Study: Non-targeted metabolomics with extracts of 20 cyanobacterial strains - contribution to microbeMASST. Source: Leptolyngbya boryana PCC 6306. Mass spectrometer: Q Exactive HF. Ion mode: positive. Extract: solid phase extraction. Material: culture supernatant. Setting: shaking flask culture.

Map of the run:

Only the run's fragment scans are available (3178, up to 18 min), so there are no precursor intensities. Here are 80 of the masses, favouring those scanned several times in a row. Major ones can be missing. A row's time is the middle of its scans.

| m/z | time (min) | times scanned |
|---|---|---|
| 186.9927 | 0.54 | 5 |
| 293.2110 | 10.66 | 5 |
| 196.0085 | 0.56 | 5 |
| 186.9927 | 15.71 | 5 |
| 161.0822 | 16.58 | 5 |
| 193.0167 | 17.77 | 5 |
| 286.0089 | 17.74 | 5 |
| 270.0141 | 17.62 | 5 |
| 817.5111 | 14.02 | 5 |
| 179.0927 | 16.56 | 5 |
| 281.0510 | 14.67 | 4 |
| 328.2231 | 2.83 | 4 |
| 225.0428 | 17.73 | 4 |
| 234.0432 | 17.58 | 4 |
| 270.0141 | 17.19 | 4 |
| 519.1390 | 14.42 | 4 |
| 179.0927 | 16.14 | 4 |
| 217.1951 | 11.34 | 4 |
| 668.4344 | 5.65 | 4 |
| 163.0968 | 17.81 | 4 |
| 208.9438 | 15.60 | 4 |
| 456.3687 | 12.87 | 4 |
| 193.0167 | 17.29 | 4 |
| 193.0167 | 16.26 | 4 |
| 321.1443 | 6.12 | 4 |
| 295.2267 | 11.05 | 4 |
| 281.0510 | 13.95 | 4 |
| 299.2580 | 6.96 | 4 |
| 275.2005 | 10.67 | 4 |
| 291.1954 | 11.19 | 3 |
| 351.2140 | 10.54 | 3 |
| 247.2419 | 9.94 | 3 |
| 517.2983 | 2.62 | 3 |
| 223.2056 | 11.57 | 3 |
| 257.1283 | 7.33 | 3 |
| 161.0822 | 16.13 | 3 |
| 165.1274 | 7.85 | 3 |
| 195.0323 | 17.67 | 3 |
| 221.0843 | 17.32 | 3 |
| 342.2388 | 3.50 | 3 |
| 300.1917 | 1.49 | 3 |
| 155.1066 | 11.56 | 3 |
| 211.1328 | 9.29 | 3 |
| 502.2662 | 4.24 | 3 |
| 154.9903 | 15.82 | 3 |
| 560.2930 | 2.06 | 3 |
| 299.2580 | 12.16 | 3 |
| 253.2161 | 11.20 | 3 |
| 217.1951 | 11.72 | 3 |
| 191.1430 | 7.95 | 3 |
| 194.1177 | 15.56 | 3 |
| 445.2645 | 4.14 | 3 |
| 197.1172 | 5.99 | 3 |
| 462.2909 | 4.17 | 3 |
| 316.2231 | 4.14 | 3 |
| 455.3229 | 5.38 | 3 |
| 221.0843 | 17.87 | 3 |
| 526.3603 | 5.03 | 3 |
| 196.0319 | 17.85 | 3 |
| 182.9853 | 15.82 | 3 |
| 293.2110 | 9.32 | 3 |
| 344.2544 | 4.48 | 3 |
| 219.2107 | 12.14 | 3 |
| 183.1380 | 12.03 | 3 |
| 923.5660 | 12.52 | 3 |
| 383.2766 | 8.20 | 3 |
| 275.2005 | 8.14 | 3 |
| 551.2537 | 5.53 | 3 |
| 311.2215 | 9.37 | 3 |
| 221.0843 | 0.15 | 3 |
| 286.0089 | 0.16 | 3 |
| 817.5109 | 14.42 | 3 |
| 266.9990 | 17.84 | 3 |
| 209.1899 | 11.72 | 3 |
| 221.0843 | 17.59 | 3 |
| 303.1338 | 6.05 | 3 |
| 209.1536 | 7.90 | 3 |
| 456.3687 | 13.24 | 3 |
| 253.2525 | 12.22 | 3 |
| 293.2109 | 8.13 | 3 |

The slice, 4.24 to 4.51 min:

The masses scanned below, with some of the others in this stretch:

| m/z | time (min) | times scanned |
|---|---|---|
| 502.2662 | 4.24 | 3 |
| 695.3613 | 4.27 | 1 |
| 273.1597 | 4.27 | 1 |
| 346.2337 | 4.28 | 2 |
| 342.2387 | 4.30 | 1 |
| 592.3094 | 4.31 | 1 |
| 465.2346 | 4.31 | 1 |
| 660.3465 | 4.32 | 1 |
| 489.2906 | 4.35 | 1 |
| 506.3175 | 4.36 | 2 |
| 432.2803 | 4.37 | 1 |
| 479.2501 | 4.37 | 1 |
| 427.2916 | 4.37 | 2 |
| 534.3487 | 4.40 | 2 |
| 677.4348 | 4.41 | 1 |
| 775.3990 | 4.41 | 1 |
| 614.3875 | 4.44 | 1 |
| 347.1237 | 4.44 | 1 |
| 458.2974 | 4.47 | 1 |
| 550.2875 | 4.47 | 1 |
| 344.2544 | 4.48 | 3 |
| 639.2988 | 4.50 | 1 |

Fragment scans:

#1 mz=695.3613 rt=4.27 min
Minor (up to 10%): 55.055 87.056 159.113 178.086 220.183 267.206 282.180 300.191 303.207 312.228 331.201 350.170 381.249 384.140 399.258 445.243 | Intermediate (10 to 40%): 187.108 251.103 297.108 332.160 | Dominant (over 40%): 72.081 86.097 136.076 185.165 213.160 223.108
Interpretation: Tentative composition C32H51N6O11+. (p = 0.57).
Peak assignments: 399.258 C14H35N6O7+; 381.249 C18H37O8+; 332.160 C15H20N6O3+•; 297.108 C13H17N2O6+; 251.103 C12H15N2O4+; 223.108 C11H15N2O3+; 213.160 C11H21N2O2+; 187.108 C8H15N2O3+; 185.165 C10H21N2O+; 136.076 C8H10NO+; 86.097 C5H12N+; 72.081 C4H10N+; 55.055 C4H7+
Candidates for C32H50N6O11 [M+H]+, with the chance of each: CC(C)CC(NC(=O)C(CCC(=O)O)NC(=O)C(NC(=O)C(NC(=O)C(N)Cc1ccc(O)cc1)C(C)O)C(C)C)C(=O)NC(C)C(=O)O (0.06); CCC(C)C(NC(=O)C(N)C(C)C)C(=O)NC(Cc1ccc(O)cc1)C(=O)NC(CO)C(=O)NC(CC(=O)O)C(=O)NC(C(=O)O)C(C)C (in silico) (0.06); not listed (0.88)

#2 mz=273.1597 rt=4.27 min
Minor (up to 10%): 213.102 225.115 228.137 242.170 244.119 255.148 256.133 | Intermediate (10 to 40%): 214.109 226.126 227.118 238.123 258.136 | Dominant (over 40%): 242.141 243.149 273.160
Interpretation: Ion C16H21N2O2+, likely [M+H]+ of C16H20N2O2; structure open. (p = 0.96).
Peak assignments: 273.160 precursor; 258.136 C15H18N2O2+•; 256.133 C16H18NO2+ (loss of NH3); 243.149 C15H19N2O+ (loss of CH2O); 242.141 C15H18N2O+•; 238.123 C16H16NO+ (loss of H2O + NH3); 227.118 C14H15N2O+ (loss of C2H6O); 213.102 C13H13N2O+ (loss of C3H8O)

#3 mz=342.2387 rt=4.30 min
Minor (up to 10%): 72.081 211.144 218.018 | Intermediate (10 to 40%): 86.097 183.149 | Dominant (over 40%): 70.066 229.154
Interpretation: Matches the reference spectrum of diprotin A. Formula C17H31N3O4, ion [M+H]+, structure CCC(C)C(N)C(=O)N1CCCC1C(=O)NC(C(=O)O)C(C)CC. A positional isomer or stereoisomer could give the same spectrum.
Peak assignments: 229.154 C11H21N2O3+; 211.144 C11H19N2O2+; 183.149 C10H19N2O+; 86.097 C5H12N+; 70.066 C4H8N+

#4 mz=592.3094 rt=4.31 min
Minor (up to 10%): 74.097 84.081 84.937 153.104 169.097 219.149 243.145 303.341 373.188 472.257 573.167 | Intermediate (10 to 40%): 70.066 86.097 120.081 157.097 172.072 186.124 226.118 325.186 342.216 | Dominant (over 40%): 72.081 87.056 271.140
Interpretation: Tentative composition C27H42N7O8+. This ion alone may not settle the call. (p = 0.58).
Peak assignments: 472.257 C24H34N5O5+; 325.186 C14H29O8+; 271.140 C10H23O8+; 226.118 C10H16N3O3+; 186.124 C8H16N3O2+; 172.072 C6H10N3O3+; 169.097 C8H13N2O2+; 157.097 C7H13N2O2+; 120.081 C8H10N+; 87.056 C3H7N2O+; 86.097 C5H12N+; 84.081 C5H10N+; 74.097 C4H12N+; 72.081 C4H10N+; 70.066 C4H8N+

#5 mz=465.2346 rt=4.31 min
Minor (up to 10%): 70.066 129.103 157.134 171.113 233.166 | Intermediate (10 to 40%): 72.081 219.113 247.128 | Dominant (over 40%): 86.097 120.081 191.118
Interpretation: Composition C22H33N4O7+; not identified further. (p = 0.99).
Peak assignments: 219.113 C12H15N2O2+; 191.118 C11H15N2O+; 120.081 C8H10N+; 86.097 C5H12N+; 72.081 C4H10N+; 70.066 C4H8N+

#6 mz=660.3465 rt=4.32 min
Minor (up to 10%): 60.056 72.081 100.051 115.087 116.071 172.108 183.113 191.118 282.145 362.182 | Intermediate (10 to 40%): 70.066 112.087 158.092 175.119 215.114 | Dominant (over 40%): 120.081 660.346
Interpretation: Low-mass fragments fit 120.081 C8H10N+, 116.071 C5H10NO2+, 115.087 C5H11N2O+, 112.087 C5H10N3+, 100.051 C3H6N3O+, 70.066 C4H8N+.

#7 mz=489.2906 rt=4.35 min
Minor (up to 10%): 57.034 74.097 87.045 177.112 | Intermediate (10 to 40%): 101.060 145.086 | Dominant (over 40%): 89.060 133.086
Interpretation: Composition C21H45O12+; not identified further. (p = 0.97).
Peak assignments: 177.112 C8H17O4+; 145.086 C7H13O3+; 133.086 C6H13O3+; 101.060 C5H9O2+; 89.060 C4H9O2+; 87.045 C4H7O2+; 57.034 C3H5O+

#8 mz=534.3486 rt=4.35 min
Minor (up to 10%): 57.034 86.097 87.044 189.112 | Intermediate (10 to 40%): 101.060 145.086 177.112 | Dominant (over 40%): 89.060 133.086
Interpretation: Ion C23H52NO12+, likely [M+NH4]+ of C23H48O12; structure open. (p = 0.95).
Peak assignments: 189.112 C9H17O4+; 177.112 C8H17O4+; 145.086 C7H13O3+; 133.086 C6H13O3+; 101.060 C5H9O2+; 89.060 C4H9O2+; 87.044 C4H7O2+; 57.034 C3H5O+
Candidates for C23H48O12 [M+NH4]+, with the chance of each: COCCOCCOCCOCCOCCOCCOCCOCCOCCOCCOCCO (0.17); CC(O)COCCOCCOCCOCCOCCOCCOCCOCCOCCOCCO (0.08); not listed (0.75)

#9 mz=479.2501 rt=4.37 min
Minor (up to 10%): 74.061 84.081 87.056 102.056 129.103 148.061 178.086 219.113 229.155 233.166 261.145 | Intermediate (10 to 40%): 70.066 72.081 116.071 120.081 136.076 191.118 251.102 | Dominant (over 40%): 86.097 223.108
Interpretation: Low-mass fragments fit 148.061 C5H10NO4+, 136.076 C8H10NO+, 120.081 C8H10N+, 116.071 C5H10NO2+, 86.097 C5H12N+, 84.081 C5H10N+, 72.081 C4H10N+, 70.066 C4H8N+. Formula candidates: C23H35N4O7+ 0.22.

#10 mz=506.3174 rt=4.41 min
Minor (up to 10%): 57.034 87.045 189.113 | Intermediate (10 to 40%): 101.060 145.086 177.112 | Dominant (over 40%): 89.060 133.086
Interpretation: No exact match. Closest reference: undecaethylene glycol, OCCOCCOCCOCCOCCOCCOCCOCCOCCOCCOCCO ([M+NH4]+ 520.3328), shifted by -14.0157 (-CH2). So [M+NH4]+ of C21H44O12. Likely change: one CH2 fewer (demethylated form or lower homolog). Treat the relationship as a lead only.
Peak assignments: 177.112 C8H17O4+; 133.086 C6H13O3+; 89.060 C4H9O2+; 87.045 C4H7O2+

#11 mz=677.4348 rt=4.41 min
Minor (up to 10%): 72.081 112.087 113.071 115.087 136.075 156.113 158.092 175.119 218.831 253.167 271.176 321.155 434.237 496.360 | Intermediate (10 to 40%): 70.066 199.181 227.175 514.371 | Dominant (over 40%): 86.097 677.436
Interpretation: Low-mass fragments fit 115.087 C5H11N2O+, 112.087 C5H10N3+, 86.097 C5H12N+, 70.066 C4H8N+.

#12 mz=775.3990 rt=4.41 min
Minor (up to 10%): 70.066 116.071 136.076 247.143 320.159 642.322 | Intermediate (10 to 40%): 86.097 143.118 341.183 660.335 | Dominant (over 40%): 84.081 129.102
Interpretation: Low-mass fragments fit 143.118 C7H15N2O+, 136.076 C8H10NO+, 129.102 C6H13N2O+, 86.097 C5H12N+, 84.081 C5H10N+.

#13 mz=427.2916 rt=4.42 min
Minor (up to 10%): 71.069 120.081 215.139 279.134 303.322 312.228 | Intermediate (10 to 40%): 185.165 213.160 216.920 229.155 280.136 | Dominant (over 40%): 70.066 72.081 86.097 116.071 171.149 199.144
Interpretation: Ion C21H39N4O5+, likely [M+H]+ of C21H38N4O5; structure open. (p = 0.98).
Peak assignments: 312.228 C16H30N3O3+; 229.155 C11H21N2O3+; 215.139 C10H19N2O3+; 213.160 C11H21N2O2+; 199.144 C10H19N2O2+; 185.165 C10H21N2O+; 171.149 C9H19N2O+; 120.081 C8H10N+; 116.071 C5H10NO2+; 86.097 C5H12N+; 72.081 C4H10N+; 70.066 C4H8N+
Candidates for C21H38N4O5 [M+H]+, with the chance of each: CC(C)CC(N)C(=O)NC(C(=O)NC(C(=O)N1CCCC1C(=O)O)C(C)C)C(C)C (in silico) (0.05); CCC(C)C(N)C(=O)NC(C(=O)NC(C(=O)N1CCCC1C(=O)O)C(C)C)C(C)C (in silico) (0.05); not listed (0.90)

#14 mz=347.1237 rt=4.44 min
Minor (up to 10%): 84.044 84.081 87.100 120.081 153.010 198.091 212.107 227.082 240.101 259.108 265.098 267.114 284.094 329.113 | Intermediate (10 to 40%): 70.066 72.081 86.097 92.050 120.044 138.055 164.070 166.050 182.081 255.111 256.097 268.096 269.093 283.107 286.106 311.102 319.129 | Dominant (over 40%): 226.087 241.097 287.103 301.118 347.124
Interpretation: Ion C17H19N2O6+, likely [M+H]+ of C17H18N2O6; structure open. (p = 0.80).
Peak assignments: 347.124 precursor; 301.118 C16H17N2O4+ (loss of CH2O2); 287.103 C15H15N2O4+ (loss of C2H4O2); 269.093 C15H13N2O3+ (loss of C2H6O3); 268.096 C13H16O6+•; 267.114 C16H15N2O2+ (loss of CH4O4); 265.098 C16H13N2O2+; 259.108 C14H15N2O3+ (loss of C3H4O3); 256.097 C15H14NO3+ (loss of C2H5NO3); 241.097 C14H13N2O2+; 227.082 C13H11N2O2+; 226.087 C14H12NO2+; 212.107 C14H14NO+; 198.091 C13H12NO+; 182.081 C9H12NO3+; 166.050 C8H8NO3+; 138.055 C7H8NO2+; 120.081 C8H10N+; 120.044 C7H6NO+; 92.050 C6H6N+; 86.097 C5H12N+; 84.081 C5H10N+; 84.044 C4H6NO+; 72.081 C4H10N+; 70.066 C4H8N+

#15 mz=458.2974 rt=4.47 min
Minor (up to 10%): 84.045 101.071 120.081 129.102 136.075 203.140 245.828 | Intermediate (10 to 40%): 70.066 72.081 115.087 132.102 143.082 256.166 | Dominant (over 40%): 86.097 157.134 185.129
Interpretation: Ion C21H40N5O6+, likely [M+H]+ of C21H39N5O6; structure open. (p = 0.93). Likely class: Polypeptides.
Peak assignments: 256.166 C12H22N3O3+; 203.140 C9H19N2O3+; 185.129 C9H17N2O2+; 157.134 C8H17N2O+; 143.082 C6H11N2O2+; 136.075 C8H10NO+; 132.102 C6H14NO2+; 129.102 C6H13N2O+; 120.081 C8H10N+; 115.087 C5H11N2O+; 101.071 C4H9N2O+; 86.097 C5H12N+; 84.045 C4H6NO+; 72.081 C4H10N+; 70.066 C4H8N+

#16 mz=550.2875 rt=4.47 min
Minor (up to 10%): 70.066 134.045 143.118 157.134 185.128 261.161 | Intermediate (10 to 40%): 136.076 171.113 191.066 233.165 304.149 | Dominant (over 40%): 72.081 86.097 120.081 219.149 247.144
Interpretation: Low-mass fragments fit 143.118 C7H15N2O+, 120.081 C8H10N+, 86.097 C5H12N+, 72.081 C4H10N+, 70.066 C4H8N+.

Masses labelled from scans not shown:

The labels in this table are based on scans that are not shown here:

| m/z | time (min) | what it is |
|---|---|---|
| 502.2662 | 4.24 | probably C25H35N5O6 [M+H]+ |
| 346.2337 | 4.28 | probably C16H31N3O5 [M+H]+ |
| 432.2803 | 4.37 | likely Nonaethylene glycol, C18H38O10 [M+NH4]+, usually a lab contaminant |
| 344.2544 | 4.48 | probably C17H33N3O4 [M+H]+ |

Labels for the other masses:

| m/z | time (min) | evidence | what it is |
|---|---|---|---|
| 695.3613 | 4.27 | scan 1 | tentatively C32H51N6O11+ |
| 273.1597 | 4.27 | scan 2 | probably C16H20N2O2 [M+H]+ |
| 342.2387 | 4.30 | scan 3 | putatively diprotin A or an isomer, C17H31N3O4 [M+H]+ |
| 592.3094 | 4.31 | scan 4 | tentatively C27H42N7O8+ |
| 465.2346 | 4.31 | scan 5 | C22H33N4O7+ |
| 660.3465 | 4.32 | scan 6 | unlabelled |
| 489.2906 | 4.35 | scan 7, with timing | probably [M+H]+ of the molecule that gives 506.3175 (C21H44O12), in a PEG-type series, so probably a contaminant |
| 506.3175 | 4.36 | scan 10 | probably C21H44O12 [M+NH4]+, in a PEG-type series, so probably a contaminant |
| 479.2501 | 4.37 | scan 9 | unlabelled |
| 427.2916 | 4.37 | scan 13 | probably C21H38N4O5 [M+H]+ |
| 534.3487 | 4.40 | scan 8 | probably C23H48O12 [M+NH4]+, in a PEG-type series, so probably a contaminant |
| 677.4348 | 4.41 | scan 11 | unlabelled |
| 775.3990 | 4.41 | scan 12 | unlabelled |
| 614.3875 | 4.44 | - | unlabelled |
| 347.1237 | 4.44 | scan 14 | probably C17H18N2O6 [M+H]+ |
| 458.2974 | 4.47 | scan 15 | probably C21H39N5O6 [M+H]+ |
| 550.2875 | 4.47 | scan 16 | unlabelled |
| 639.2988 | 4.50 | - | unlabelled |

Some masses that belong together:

- At 4.36 min, 2 masses probably come from one molecule, C21H44O12, in a PEG-type series, so probably a contaminant: 506.3175 [M+NH4]+ and 489.2906 [M+H]+.